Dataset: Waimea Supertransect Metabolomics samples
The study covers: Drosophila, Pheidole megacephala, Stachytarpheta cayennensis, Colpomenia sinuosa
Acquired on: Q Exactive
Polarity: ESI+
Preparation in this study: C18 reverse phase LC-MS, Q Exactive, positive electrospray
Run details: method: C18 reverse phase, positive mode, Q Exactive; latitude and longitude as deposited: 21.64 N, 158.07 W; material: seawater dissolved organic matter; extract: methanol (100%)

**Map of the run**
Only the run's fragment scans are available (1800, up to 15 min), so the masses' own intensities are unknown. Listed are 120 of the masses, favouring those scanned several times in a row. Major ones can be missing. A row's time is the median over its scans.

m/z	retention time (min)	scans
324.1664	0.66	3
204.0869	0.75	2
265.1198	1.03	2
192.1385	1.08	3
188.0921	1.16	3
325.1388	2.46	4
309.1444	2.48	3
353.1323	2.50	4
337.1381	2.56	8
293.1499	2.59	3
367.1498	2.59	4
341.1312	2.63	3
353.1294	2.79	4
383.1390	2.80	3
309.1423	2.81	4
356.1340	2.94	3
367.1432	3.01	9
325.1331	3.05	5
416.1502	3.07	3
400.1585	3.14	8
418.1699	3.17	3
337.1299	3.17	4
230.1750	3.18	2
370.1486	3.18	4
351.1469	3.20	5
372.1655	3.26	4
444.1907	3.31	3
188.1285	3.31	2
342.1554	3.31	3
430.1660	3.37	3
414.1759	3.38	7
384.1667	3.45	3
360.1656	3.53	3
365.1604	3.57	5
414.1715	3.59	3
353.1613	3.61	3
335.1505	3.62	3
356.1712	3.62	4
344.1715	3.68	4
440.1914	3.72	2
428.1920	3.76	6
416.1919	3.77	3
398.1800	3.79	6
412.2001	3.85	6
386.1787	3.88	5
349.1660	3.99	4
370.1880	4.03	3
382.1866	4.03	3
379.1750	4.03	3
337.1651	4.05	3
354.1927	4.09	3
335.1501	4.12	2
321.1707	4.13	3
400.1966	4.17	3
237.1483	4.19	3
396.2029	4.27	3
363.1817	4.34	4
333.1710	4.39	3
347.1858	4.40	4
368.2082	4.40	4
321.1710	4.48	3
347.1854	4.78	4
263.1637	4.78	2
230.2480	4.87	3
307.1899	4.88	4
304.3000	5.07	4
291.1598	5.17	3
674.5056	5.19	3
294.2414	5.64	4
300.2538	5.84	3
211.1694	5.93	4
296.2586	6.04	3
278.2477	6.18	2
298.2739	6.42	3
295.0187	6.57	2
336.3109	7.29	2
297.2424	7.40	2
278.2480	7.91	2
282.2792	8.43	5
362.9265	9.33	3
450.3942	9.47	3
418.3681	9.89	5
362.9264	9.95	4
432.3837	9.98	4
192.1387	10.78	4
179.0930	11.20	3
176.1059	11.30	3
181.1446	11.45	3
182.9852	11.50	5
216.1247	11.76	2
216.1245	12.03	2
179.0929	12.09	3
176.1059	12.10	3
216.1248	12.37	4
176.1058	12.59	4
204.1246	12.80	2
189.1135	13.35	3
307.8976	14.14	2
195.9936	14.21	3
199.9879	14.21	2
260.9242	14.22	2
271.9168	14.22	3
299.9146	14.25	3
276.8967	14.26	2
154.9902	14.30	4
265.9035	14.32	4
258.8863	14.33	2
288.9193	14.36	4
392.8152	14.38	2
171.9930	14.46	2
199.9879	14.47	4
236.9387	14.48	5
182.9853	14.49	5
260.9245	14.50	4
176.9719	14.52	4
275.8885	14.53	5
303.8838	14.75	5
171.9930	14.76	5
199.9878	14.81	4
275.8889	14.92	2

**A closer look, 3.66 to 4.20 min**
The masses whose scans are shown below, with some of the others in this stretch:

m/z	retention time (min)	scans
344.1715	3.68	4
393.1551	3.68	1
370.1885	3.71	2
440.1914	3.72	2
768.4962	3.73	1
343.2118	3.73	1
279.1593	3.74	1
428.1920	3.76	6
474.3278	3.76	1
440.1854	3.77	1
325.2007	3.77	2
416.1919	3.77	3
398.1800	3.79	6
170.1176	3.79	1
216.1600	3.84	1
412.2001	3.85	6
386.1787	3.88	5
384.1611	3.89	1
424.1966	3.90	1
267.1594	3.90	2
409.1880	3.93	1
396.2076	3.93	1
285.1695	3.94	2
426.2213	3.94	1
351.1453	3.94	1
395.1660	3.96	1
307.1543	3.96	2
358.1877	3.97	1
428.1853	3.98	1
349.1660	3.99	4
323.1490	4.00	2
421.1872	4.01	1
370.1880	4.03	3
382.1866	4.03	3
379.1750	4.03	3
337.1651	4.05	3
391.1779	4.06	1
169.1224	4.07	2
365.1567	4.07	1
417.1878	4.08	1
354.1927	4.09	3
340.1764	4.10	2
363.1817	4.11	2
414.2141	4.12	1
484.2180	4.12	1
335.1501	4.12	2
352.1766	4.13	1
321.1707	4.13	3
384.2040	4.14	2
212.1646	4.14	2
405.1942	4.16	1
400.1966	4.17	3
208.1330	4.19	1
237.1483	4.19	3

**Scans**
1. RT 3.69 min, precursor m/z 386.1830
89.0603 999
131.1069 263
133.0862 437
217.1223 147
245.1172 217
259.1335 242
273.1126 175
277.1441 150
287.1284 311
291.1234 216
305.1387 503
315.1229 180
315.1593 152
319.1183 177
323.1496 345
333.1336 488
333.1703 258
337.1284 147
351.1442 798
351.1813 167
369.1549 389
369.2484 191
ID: C18H28NO8+; most likely C18H24O8 as [M+NH4]+. No structure assigned. Confidence 0.98.
Peak assignments:
  89.0603: C4H9O2+
  131.1069: C7H15O2+
  133.0862: C6H13O3+
  217.1223: C14H17O2+
  245.1172: C15H17O3+
  259.1335: C16H19O3+
  273.1126: C16H17O4+
  277.1441: C16H21O4+
  287.1284: C17H19O4+
  291.1234: C16H19O5+
  305.1387: C17H21O5+
  315.1229: C18H19O5+
  319.1183: C17H19O6+
  323.1496: C17H23O6+ (loss of CH5NO2)
  333.1336: C18H21O6+ (loss of 2 H2O + NH3)
  337.1284: C17H21O7+
  351.1442: C18H23O7+ (loss of H2O + NH3)
  369.1549: C18H25O8+ (loss of NH3)

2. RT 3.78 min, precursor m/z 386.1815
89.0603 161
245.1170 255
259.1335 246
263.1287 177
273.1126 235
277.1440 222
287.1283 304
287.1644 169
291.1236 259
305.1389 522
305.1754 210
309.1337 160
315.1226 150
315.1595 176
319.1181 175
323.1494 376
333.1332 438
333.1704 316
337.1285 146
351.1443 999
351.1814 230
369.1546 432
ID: C18H28NO8+; most likely C18H24O8 as [M+NH4]+. No structure assigned. Confidence 0.98.
Peak assignments:
  89.0603: C4H9O2+
  245.1170: C15H17O3+
  259.1335: C16H19O3+
  263.1287: C15H19O4+
  273.1126: C16H17O4+
  277.1440: C16H21O4+
  287.1283: C17H19O4+
  291.1236: C16H19O5+
  305.1389: C17H21O5+
  309.1337: C16H21O6+ (loss of C2H7NO2)
  315.1226: C18H19O5+
  319.1181: C17H19O6+
  323.1494: C17H23O6+ (loss of CH5NO2)
  333.1332: C18H21O6+ (loss of 2 H2O + NH3)
  337.1285: C17H21O7+
  351.1443: C18H23O7+ (loss of H2O + NH3)
  369.1546: C18H25O8+ (loss of NH3)

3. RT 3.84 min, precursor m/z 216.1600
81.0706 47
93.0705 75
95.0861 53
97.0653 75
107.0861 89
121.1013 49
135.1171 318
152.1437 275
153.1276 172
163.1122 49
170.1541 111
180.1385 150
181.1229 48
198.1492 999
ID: C11H22NO3+; most likely C11H21NO3 as [M+H]+. No structure assigned. Confidence 1.00.
Structure candidates for C11H21NO3 [M+H]+, most likely first:
  0.19 11-amino-11-oxoundecanoic acid, NC(=O)CCCCCCCCCC(=O)O (in silico)
  0.03 11-amino-2-oxoundecanoic acid, NCCCCCCCCCC(=O)C(=O)O
  0.78 not listed
Peak assignments:
  81.0706: C6H9+
  93.0705: C7H9+
  95.0861: C7H11+
  97.0653: C6H9O+
  107.0861: C8H11+
  121.1013: C9H13+
  135.1171: C10H15+
  152.1437: C10H18N+ (loss of CH2O2 + H2O)
  153.1276: C10H17O+ (loss of CH5NO2)
  163.1122: C11H15O+ (loss of 2 H2O + NH3)
  170.1541: C10H20NO+ (loss of CH2O2)
  180.1385: C11H18NO+ (loss of 2 H2O)
  181.1229: C11H17O2+ (loss of H2O + NH3)
  198.1492: C11H20NO2+ (loss of H2O)

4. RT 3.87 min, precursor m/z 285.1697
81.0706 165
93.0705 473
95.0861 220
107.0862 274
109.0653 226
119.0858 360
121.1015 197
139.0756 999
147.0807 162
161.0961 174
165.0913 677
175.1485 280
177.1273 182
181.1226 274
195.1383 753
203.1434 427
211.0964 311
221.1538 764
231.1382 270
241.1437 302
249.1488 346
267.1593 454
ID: C15H25O5+; most likely C15H24O5 as [M+H]+. No structure assigned. Confidence 0.97.
Peak assignments:
  81.0706: C6H9+
  93.0705: C7H9+
  95.0861: C7H11+
  107.0862: C8H11+
  109.0653: C7H9O+
  119.0858: C9H11+
  121.1015: C9H13+
  139.0756: C8H11O2+
  147.0807: C10H11O+
  165.0913: C10H13O2+
  175.1485: C13H19+
  177.1273: C12H17O+
  181.1226: C11H17O2+
  195.1383: C12H19O2+ (loss of C3H6O3)
  203.1434: C14H19O+
  211.0964: C11H15O4+ (loss of C4H10O)
  221.1538: C14H21O2+ (loss of CH2O2 + H2O)
  231.1382: C15H19O2+ (loss of 3 H2O)
  241.1437: C13H21O4+ (loss of C2H4O)
  249.1488: C15H21O3+ (loss of 2 H2O)
  267.1593: C15H23O4+ (loss of H2O)

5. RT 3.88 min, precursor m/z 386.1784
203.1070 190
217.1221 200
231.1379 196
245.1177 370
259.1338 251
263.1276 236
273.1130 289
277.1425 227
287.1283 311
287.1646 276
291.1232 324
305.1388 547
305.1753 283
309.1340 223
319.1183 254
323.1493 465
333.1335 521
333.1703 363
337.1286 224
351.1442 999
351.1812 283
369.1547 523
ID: C18H28NO8+; most likely C18H24O8 as [M+NH4]+. No structure assigned. Confidence 0.96.
Peak assignments:
  203.1070: C13H15O2+
  217.1221: C14H17O2+
  231.1379: C15H19O2+
  245.1177: C15H17O3+
  259.1338: C16H19O3+
  263.1276: C15H19O4+
  273.1130: C16H17O4+
  287.1283: C17H19O4+
  291.1232: C16H19O5+
  305.1388: C17H21O5+
  309.1340: C16H21O6+ (loss of C2H7NO2)
  319.1183: C17H19O6+
  323.1493: C17H23O6+ (loss of CH5NO2)
  333.1335: C18H21O6+ (loss of 2 H2O + NH3)
  337.1286: C17H21O7+
  351.1442: C18H23O7+ (loss of H2O + NH3)
  369.1547: C18H25O8+ (loss of NH3)

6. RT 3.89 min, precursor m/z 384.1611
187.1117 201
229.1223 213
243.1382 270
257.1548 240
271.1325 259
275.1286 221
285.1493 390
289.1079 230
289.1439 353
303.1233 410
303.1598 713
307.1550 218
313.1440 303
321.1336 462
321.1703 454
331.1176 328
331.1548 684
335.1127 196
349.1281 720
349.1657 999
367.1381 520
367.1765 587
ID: Reads as calcium adduct ion (CaC13H32N2O6S+). Confidence 0.66.

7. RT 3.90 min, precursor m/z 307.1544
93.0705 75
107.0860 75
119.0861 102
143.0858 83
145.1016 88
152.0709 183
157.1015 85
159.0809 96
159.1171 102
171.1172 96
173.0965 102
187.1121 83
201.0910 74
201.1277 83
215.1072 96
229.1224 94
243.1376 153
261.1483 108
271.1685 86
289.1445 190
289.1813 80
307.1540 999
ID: C17H23O5+; most likely C17H22O5 as [M+H]+. No structure assigned. A better scan would help confirm this. Confidence 0.72.
Structure candidates for C17H22O5 [M+H]+, most likely first:
  0.25 Tenulin, CC1CC2OC(=O)C3(C)C2C(OC3(C)O)C2(C)C(=O)C=CC12
  0.75 not listed
Peak assignments:
  93.0705: C7H9+
  107.0860: C8H11+
  119.0861: C9H11+
  143.0858: C11H11+
  145.1016: C11H13+
  157.1015: C12H13+
  159.0809: C11H11O+
  159.1171: C12H15+
  171.1172: C13H15+
  173.0965: C12H13O+
  187.1121: C13H15O+
  201.0910: C13H13O2+
  201.1277: C14H17O+
  215.1072: C14H15O2+ (loss of C3H8O3)
  229.1224: C15H17O2+ (loss of C2H6O3)
  243.1376: C16H19O2+ (loss of CH2O2 + H2O)
  261.1483: C16H21O3+ (loss of CH2O2)
  289.1445: C17H21O4+ (loss of H2O)
  307.1540: C17H23O5+ (precursor)

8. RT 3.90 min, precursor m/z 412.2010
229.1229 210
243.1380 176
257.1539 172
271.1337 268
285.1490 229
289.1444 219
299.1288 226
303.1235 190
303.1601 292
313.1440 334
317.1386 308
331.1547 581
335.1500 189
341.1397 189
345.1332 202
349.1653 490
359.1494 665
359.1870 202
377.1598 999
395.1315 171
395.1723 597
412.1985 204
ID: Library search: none. No confident formula.

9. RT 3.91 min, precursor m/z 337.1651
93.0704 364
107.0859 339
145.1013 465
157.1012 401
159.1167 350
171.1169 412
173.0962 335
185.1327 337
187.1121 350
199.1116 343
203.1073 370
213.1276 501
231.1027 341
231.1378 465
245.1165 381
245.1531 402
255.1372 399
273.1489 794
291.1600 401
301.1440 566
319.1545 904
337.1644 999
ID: The ion is C18H25O6+. Confidence 1.00.
Peak assignments:
  93.0704: C7H9+
  107.0859: C8H11+
  145.1013: C11H13+
  157.1012: C12H13+
  159.1167: C12H15+
  171.1169: C13H15+
  173.0962: C12H13O+
  185.1327: C14H17+
  187.1121: C13H15O+
  199.1116: C14H15O+
  203.1073: C13H15O2+
  213.1276: C15H17O+
  231.1027: C14H15O3+
  231.1378: C15H19O2+
  245.1165: C15H17O3+ (loss of C3H8O3)
  245.1531: C16H21O2+ (loss of C2H4O4)
  273.1489: C17H21O3+ (loss of CH2O2 + H2O)
  291.1600: C17H23O4+ (loss of CH2O2)
  301.1440: C18H21O4+ (loss of 2 H2O)
  319.1545: C18H23O5+ (loss of H2O)
  337.1644: C18H25O6+ (precursor)

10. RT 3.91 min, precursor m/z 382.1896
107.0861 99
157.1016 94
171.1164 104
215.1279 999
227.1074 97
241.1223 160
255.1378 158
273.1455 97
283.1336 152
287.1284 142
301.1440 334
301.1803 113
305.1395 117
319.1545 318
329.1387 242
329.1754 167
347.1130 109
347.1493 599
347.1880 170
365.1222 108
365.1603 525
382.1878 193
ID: Tentative composition C19H28NO7+. Confidence 0.77.
Peak assignments:
  107.0861: C8H11+
  157.1016: C12H13+
  171.1164: C13H15+
  215.1279: C11H19O4+
  241.1223: C16H17O2+
  255.1378: C17H19O2+
  283.1336: C18H19O3+
  287.1284: C17H19O4+
  301.1440: C18H21O4+
  305.1395: C17H21O5+ (loss of C2H7NO2)
  319.1545: C18H23O5+ (loss of CH5NO2)
  329.1387: C19H21O5+ (loss of 2 H2O + NH3)
  347.1493: C19H23O6+ (loss of H2O + NH3)
  365.1603: C19H25O7+ (loss of NH3)
  382.1878: C19H28NO7+ (precursor)

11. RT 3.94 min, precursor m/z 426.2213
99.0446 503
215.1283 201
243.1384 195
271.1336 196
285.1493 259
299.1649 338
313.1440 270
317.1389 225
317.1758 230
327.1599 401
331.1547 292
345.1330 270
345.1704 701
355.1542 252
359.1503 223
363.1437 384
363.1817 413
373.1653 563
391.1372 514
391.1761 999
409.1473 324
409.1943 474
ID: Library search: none. Ranked ion formulas (unconfirmed): C20H32N3O7+ 0.11. Losses from the precursor: NH3 to 409.1943.

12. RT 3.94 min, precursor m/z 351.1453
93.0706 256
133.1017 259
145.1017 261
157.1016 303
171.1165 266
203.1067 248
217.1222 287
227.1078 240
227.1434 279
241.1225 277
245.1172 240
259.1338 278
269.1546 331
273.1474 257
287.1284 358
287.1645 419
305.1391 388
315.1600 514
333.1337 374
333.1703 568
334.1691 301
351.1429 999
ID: C18H23O7+; most likely C18H22O7 as [M+H]+. No structure assigned. Confidence 0.87.
Peak assignments:
  93.0706: C7H9+
  133.1017: C10H13+
  145.1017: C11H13+
  157.1016: C12H13+
  171.1165: C13H15+
  203.1067: C13H15O2+
  217.1222: C14H17O2+
  227.1078: C15H15O2+
  227.1434: C16H19O+
  241.1225: C16H17O2+
  245.1172: C15H17O3+
  259.1338: C16H19O3+ (loss of C2H4O4)
  287.1284: C17H19O4+ (loss of CH2O2 + H2O)
  305.1391: C17H21O5+ (loss of CH2O2)
  333.1337: C18H21O6+ (loss of H2O)
  351.1429: C18H23O7+ (precursor)

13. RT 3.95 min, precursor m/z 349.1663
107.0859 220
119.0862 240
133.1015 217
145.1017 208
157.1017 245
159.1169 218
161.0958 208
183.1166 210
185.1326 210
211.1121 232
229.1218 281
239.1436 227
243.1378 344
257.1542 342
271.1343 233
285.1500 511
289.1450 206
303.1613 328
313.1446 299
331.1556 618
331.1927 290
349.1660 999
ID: C19H25O6+; most likely C19H24O6 as [M+H]+. No structure assigned. Confidence 0.87.
Peak assignments:
  107.0859: C8H11+
  119.0862: C9H11+
  133.1015: C10H13+
  145.1017: C11H13+
  157.1017: C12H13+
  159.1169: C12H15+
  161.0958: C11H13O+
  183.1166: C14H15+
  185.1326: C14H17+
  211.1121: C15H15O+
  229.1218: C15H17O2+
  239.1436: C17H19O+
  243.1378: C16H19O2+
  257.1542: C17H21O2+ (loss of C2H4O4)
  271.1343: C17H19O3+ (loss of C2H6O3)
  285.1500: C18H21O3+ (loss of CH2O2 + H2O)
  289.1450: C17H21O4+ (loss of C2H4O2)
  303.1613: C18H23O4+ (loss of CH2O2)
  313.1446: C19H21O4+ (loss of 2 H2O)
  331.1556: C19H23O5+ (loss of H2O)
  349.1660: C19H25O6+ (precursor)

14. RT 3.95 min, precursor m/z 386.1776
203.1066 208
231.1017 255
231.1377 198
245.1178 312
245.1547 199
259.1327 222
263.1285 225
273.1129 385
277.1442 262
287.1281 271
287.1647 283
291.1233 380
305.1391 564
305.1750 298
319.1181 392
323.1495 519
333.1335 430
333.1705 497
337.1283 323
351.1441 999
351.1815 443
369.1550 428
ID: Reads as calcium adduct ion (CaC18H33NO3Cl+). Confidence 0.56.

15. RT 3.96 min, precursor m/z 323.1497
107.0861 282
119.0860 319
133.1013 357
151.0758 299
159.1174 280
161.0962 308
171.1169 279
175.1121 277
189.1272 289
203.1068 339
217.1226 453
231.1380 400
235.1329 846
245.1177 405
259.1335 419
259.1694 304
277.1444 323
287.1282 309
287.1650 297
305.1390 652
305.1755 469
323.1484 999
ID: C17H23O6+; most likely C17H22O6 as [M+H]+. No structure assigned. Confidence 0.78.
Peak assignments:
  107.0861: C8H11+
  119.0860: C9H11+
  133.1013: C10H13+
  151.0758: C9H11O2+
  159.1174: C12H15+
  161.0962: C11H13O+
  171.1169: C13H15+
  175.1121: C12H15O+
  189.1272: C13H17O+
  203.1068: C13H15O2+
  217.1226: C14H17O2+
  231.1380: C15H19O2+ (loss of C2H4O4)
  235.1329: C14H19O3+ (loss of C3H4O3)
  245.1177: C15H17O3+ (loss of C2H6O3)
  259.1335: C16H19O3+ (loss of CH2O2 + H2O)
  277.1444: C16H21O4+ (loss of CH2O2)
  287.1282: C17H19O4+ (loss of 2 H2O)
  305.1390: C17H21O5+ (loss of H2O)
  323.1484: C17H23O6+ (precursor)

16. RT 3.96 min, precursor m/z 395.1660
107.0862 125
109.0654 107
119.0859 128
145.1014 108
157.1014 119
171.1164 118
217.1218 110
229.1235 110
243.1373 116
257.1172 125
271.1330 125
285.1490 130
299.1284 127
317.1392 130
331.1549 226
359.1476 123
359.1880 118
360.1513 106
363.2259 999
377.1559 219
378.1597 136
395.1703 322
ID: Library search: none. No confident formula. Losses from the precursor: H2O to 377.1559, 2 H2O to 359.1476. Low-mass fragments fit 157.1014 C12H13+, 145.1014 C11H13+, 119.0859 C9H11+, 107.0862 C8H11+.

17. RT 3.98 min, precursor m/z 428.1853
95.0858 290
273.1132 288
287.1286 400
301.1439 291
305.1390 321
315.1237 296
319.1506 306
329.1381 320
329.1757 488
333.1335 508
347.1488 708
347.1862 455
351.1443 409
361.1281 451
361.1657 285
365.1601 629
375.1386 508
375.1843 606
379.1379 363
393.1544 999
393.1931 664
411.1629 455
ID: Likely metal adduct ion. Confidence 0.55.

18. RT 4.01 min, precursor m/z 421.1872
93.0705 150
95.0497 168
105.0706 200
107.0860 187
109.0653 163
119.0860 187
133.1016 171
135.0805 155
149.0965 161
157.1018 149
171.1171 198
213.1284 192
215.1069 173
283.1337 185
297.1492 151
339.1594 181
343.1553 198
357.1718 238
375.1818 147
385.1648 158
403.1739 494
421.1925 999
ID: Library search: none. No confident formula. Losses from the precursor: CH2O2 to 375.1818, CH2O2 + H2O to 357.1718. Low-mass fragments fit 171.1171 C13H15+, 157.1018 C12H13+, 133.1016 C10H13+, 119.0860 C9H11+, 107.0860 C8H11+, 105.0706 C8H9+, 93.0705 C7H9+.

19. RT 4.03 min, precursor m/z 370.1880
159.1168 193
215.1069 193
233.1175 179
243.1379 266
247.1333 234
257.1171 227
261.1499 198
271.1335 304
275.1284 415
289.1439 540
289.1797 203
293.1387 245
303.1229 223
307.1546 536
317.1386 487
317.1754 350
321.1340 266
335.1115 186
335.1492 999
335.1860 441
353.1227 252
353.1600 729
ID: Reads as calcium adduct ion (CaC17H32NO5+). Confidence 0.62.

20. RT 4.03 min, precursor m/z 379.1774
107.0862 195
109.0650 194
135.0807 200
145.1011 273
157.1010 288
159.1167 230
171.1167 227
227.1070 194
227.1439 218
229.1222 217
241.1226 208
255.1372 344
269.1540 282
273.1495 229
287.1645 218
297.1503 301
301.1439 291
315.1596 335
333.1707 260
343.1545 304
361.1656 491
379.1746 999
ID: Reads as calcium adduct ion (CaC16H34NO4Cl+). Confidence 0.51.

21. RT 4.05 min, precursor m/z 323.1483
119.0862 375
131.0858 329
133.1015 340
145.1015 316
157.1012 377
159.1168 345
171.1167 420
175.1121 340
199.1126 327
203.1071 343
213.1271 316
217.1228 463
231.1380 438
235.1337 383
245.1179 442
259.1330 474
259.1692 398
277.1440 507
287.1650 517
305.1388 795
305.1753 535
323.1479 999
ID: C17H23O6+; most likely C17H22O6 as [M+H]+. No structure assigned. Confidence 0.84.
Structure candidates for C17H22O6 [M+H]+, most likely first:
  0.07 CC1CCC23C4C(=O)OC2(OC2OC(=O)C4C2(C)C3(C)C)C1O
  0.03 Cochliospicin A, CCC1(C)C(=O)C2=C(C(=O)C13CC(O)C(=O)O3)C(C)C(C)OC2
  0.90 not listed
Peak assignments:
  119.0862: C9H11+
  131.0858: C10H11+
  133.1015: C10H13+
  145.1015: C11H13+
  157.1012: C12H13+
  159.1168: C12H15+
  171.1167: C13H15+
  175.1121: C12H15O+
  199.1126: C14H15O+
  203.1071: C13H15O2+
  213.1271: C15H17O+
  217.1228: C14H17O2+
  231.1380: C15H19O2+ (loss of C2H4O4)
  235.1337: C14H19O3+ (loss of C3H4O3)
  245.1179: C15H17O3+ (loss of C2H6O3)
  259.1330: C16H19O3+ (loss of CH2O2 + H2O)
  277.1440: C16H21O4+ (loss of CH2O2)
  305.1388: C17H21O5+ (loss of H2O)
  323.1479: C17H23O6+ (precursor)

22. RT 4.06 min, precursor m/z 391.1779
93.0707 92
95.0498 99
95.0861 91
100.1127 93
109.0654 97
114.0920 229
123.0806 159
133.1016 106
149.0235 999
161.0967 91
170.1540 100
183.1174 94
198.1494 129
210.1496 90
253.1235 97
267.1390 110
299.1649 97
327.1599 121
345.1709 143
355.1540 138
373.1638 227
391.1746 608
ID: Tentative composition C21H27O7+. Confidence 0.77.
Peak assignments:
  93.0707: C7H9+
  95.0498: C6H7O+
  95.0861: C7H11+
  109.0654: C7H9O+
  123.0806: C8H11O+
  133.1016: C10H13+
  149.0235: C8H5O3+
  161.0967: C11H13O+
  183.1174: C14H15+
  253.1235: C17H17O2+
  267.1390: C18H19O2+
  299.1649: C19H23O3+ (loss of C2H4O4)
  327.1599: C20H23O4+ (loss of CH2O2 + H2O)
  345.1709: C20H25O5+ (loss of CH2O2)
  355.1540: C21H23O5+ (loss of 2 H2O)
  373.1638: C21H25O6+ (loss of H2O)
  391.1746: C21H27O7+ (precursor)

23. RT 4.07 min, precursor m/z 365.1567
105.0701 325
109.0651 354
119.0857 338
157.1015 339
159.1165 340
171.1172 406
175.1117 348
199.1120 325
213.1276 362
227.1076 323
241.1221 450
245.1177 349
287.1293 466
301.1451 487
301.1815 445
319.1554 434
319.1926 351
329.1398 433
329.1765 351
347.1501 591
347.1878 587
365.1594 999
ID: Reads as calcium adduct ion (CaC17H29N2O2S+). Confidence 0.59.

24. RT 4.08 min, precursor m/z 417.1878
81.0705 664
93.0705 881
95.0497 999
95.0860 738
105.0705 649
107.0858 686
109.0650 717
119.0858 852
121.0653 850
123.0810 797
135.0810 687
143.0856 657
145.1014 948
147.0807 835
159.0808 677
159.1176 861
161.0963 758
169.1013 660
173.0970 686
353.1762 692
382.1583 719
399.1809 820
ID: Tentative composition C21H30NaO7+. Confidence 0.54.
Peak assignments:
  81.0705: C6H9+
  93.0705: C7H9+
  95.0497: C6H7O+
  95.0860: C7H11+
  105.0705: C8H9+
  107.0858: C8H11+
  109.0650: C7H9O+
  119.0858: C9H11+
  121.0653: C8H9O+
  123.0810: C8H11O+
  135.0810: C9H11O+
  143.0856: C11H11+
  145.1014: C11H13+
  147.0807: C10H11O+
  159.0808: C11H11O+
  159.1176: C12H15+
  161.0963: C11H13O+
  169.1013: C13H13+
  173.0970: C12H13O+
  399.1809: C21H28NaO6+ (loss of H2O)

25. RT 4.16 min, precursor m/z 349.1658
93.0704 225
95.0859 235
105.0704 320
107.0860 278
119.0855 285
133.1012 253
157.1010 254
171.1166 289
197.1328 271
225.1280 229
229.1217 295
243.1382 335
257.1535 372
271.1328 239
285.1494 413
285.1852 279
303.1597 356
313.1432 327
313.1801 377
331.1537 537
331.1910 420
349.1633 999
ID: C19H25O6+; most likely C19H24O6 as [M+H]+. No structure assigned. Confidence 0.88.
Peak assignments:
  93.0704: C7H9+
  95.0859: C7H11+
  105.0704: C8H9+
  107.0860: C8H11+
  119.0855: C9H11+
  133.1012: C10H13+
  157.1010: C12H13+
  171.1166: C13H15+
  197.1328: C15H17+
  225.1280: C16H17O+
  229.1217: C15H17O2+
  243.1382: C16H19O2+
  257.1535: C17H21O2+ (loss of C2H4O4)
  271.1328: C17H19O3+ (loss of C2H6O3)
  285.1494: C18H21O3+ (loss of CH2O2 + H2O)
  303.1597: C18H23O4+ (loss of CH2O2)
  313.1432: C19H21O4+ (loss of 2 H2O)
  331.1537: C19H23O5+ (loss of H2O)
  349.1633: C19H25O6+ (precursor)

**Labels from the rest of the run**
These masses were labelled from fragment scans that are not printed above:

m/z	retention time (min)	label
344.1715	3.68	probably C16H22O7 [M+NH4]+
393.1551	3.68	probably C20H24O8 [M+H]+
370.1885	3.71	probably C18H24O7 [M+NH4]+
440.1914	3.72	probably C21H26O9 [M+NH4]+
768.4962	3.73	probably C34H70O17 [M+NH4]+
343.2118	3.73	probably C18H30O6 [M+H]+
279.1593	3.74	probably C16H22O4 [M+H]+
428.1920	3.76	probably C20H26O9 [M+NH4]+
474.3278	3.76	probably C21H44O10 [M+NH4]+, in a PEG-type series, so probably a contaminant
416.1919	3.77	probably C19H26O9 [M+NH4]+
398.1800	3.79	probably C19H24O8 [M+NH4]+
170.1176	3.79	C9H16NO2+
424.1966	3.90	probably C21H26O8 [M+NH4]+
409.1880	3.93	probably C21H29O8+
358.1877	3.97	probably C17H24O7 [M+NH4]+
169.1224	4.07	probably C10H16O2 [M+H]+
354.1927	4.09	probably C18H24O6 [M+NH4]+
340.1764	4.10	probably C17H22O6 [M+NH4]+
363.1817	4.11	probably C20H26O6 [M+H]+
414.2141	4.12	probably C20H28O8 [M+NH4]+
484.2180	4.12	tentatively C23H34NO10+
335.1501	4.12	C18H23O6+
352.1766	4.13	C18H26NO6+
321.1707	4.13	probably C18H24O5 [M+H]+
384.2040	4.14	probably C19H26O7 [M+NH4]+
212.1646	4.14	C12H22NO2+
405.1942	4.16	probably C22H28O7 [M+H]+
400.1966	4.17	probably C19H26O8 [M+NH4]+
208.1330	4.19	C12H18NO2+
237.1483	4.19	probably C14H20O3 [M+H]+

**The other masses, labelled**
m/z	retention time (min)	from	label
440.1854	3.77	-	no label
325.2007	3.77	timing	probably [M+H-H2O]+ of the molecule that gives 343.2118 (C18H30O6)
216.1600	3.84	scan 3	probably C11H21NO3 [M+H]+
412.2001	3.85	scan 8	no label
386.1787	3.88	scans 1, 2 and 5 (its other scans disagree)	probably C18H24O8 [M+NH4]+
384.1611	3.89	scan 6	probably a calcium adduct ion
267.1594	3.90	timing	probably [M+H-H2O]+ of the molecule that gives 285.1695 (C15H24O5)
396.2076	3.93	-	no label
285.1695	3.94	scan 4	probably C15H24O5 [M+H]+
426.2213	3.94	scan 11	no label
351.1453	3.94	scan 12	probably C18H22O7 [M+H]+
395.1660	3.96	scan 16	no label
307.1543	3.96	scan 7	probably C17H22O5 [M+H]+
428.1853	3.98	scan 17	probably a metal adduct ion
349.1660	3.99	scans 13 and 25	probably C19H24O6 [M+H]+
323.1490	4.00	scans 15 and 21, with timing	probably [M+H-H2O]+ of the molecule that gives 358.1877 (C17H24O7)
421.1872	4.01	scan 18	no label
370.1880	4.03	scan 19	probably a calcium adduct ion
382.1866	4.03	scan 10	tentatively C19H28NO7+
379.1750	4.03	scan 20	probably a calcium adduct ion
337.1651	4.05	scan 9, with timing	probably [M+H]+ of the molecule that gives 354.1927 (C18H24O6)
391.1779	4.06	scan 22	tentatively C21H27O7+
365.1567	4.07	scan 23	probably a calcium adduct ion
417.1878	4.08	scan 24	tentatively C21H30NaO7+

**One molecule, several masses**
- At 3.73 min, 2 masses probably come from one molecule, C18H30O6: 343.2118 [M+H]+ and 325.2007 [M+H-H2O]+.
- At 3.94 min, 2 masses probably come from one molecule, C15H24O5: 285.1695 [M+H]+ and 267.1594 [M+H-H2O]+.
- At 3.97 min, 2 masses probably come from one molecule, C17H24O7: 358.1877 [M+NH4]+ and 323.1490 [M+H-H2O]+.
- At 4.09 min, 2 masses probably come from one molecule, C18H24O6: 354.1927 [M+NH4]+ and 337.1651 [M+H]+.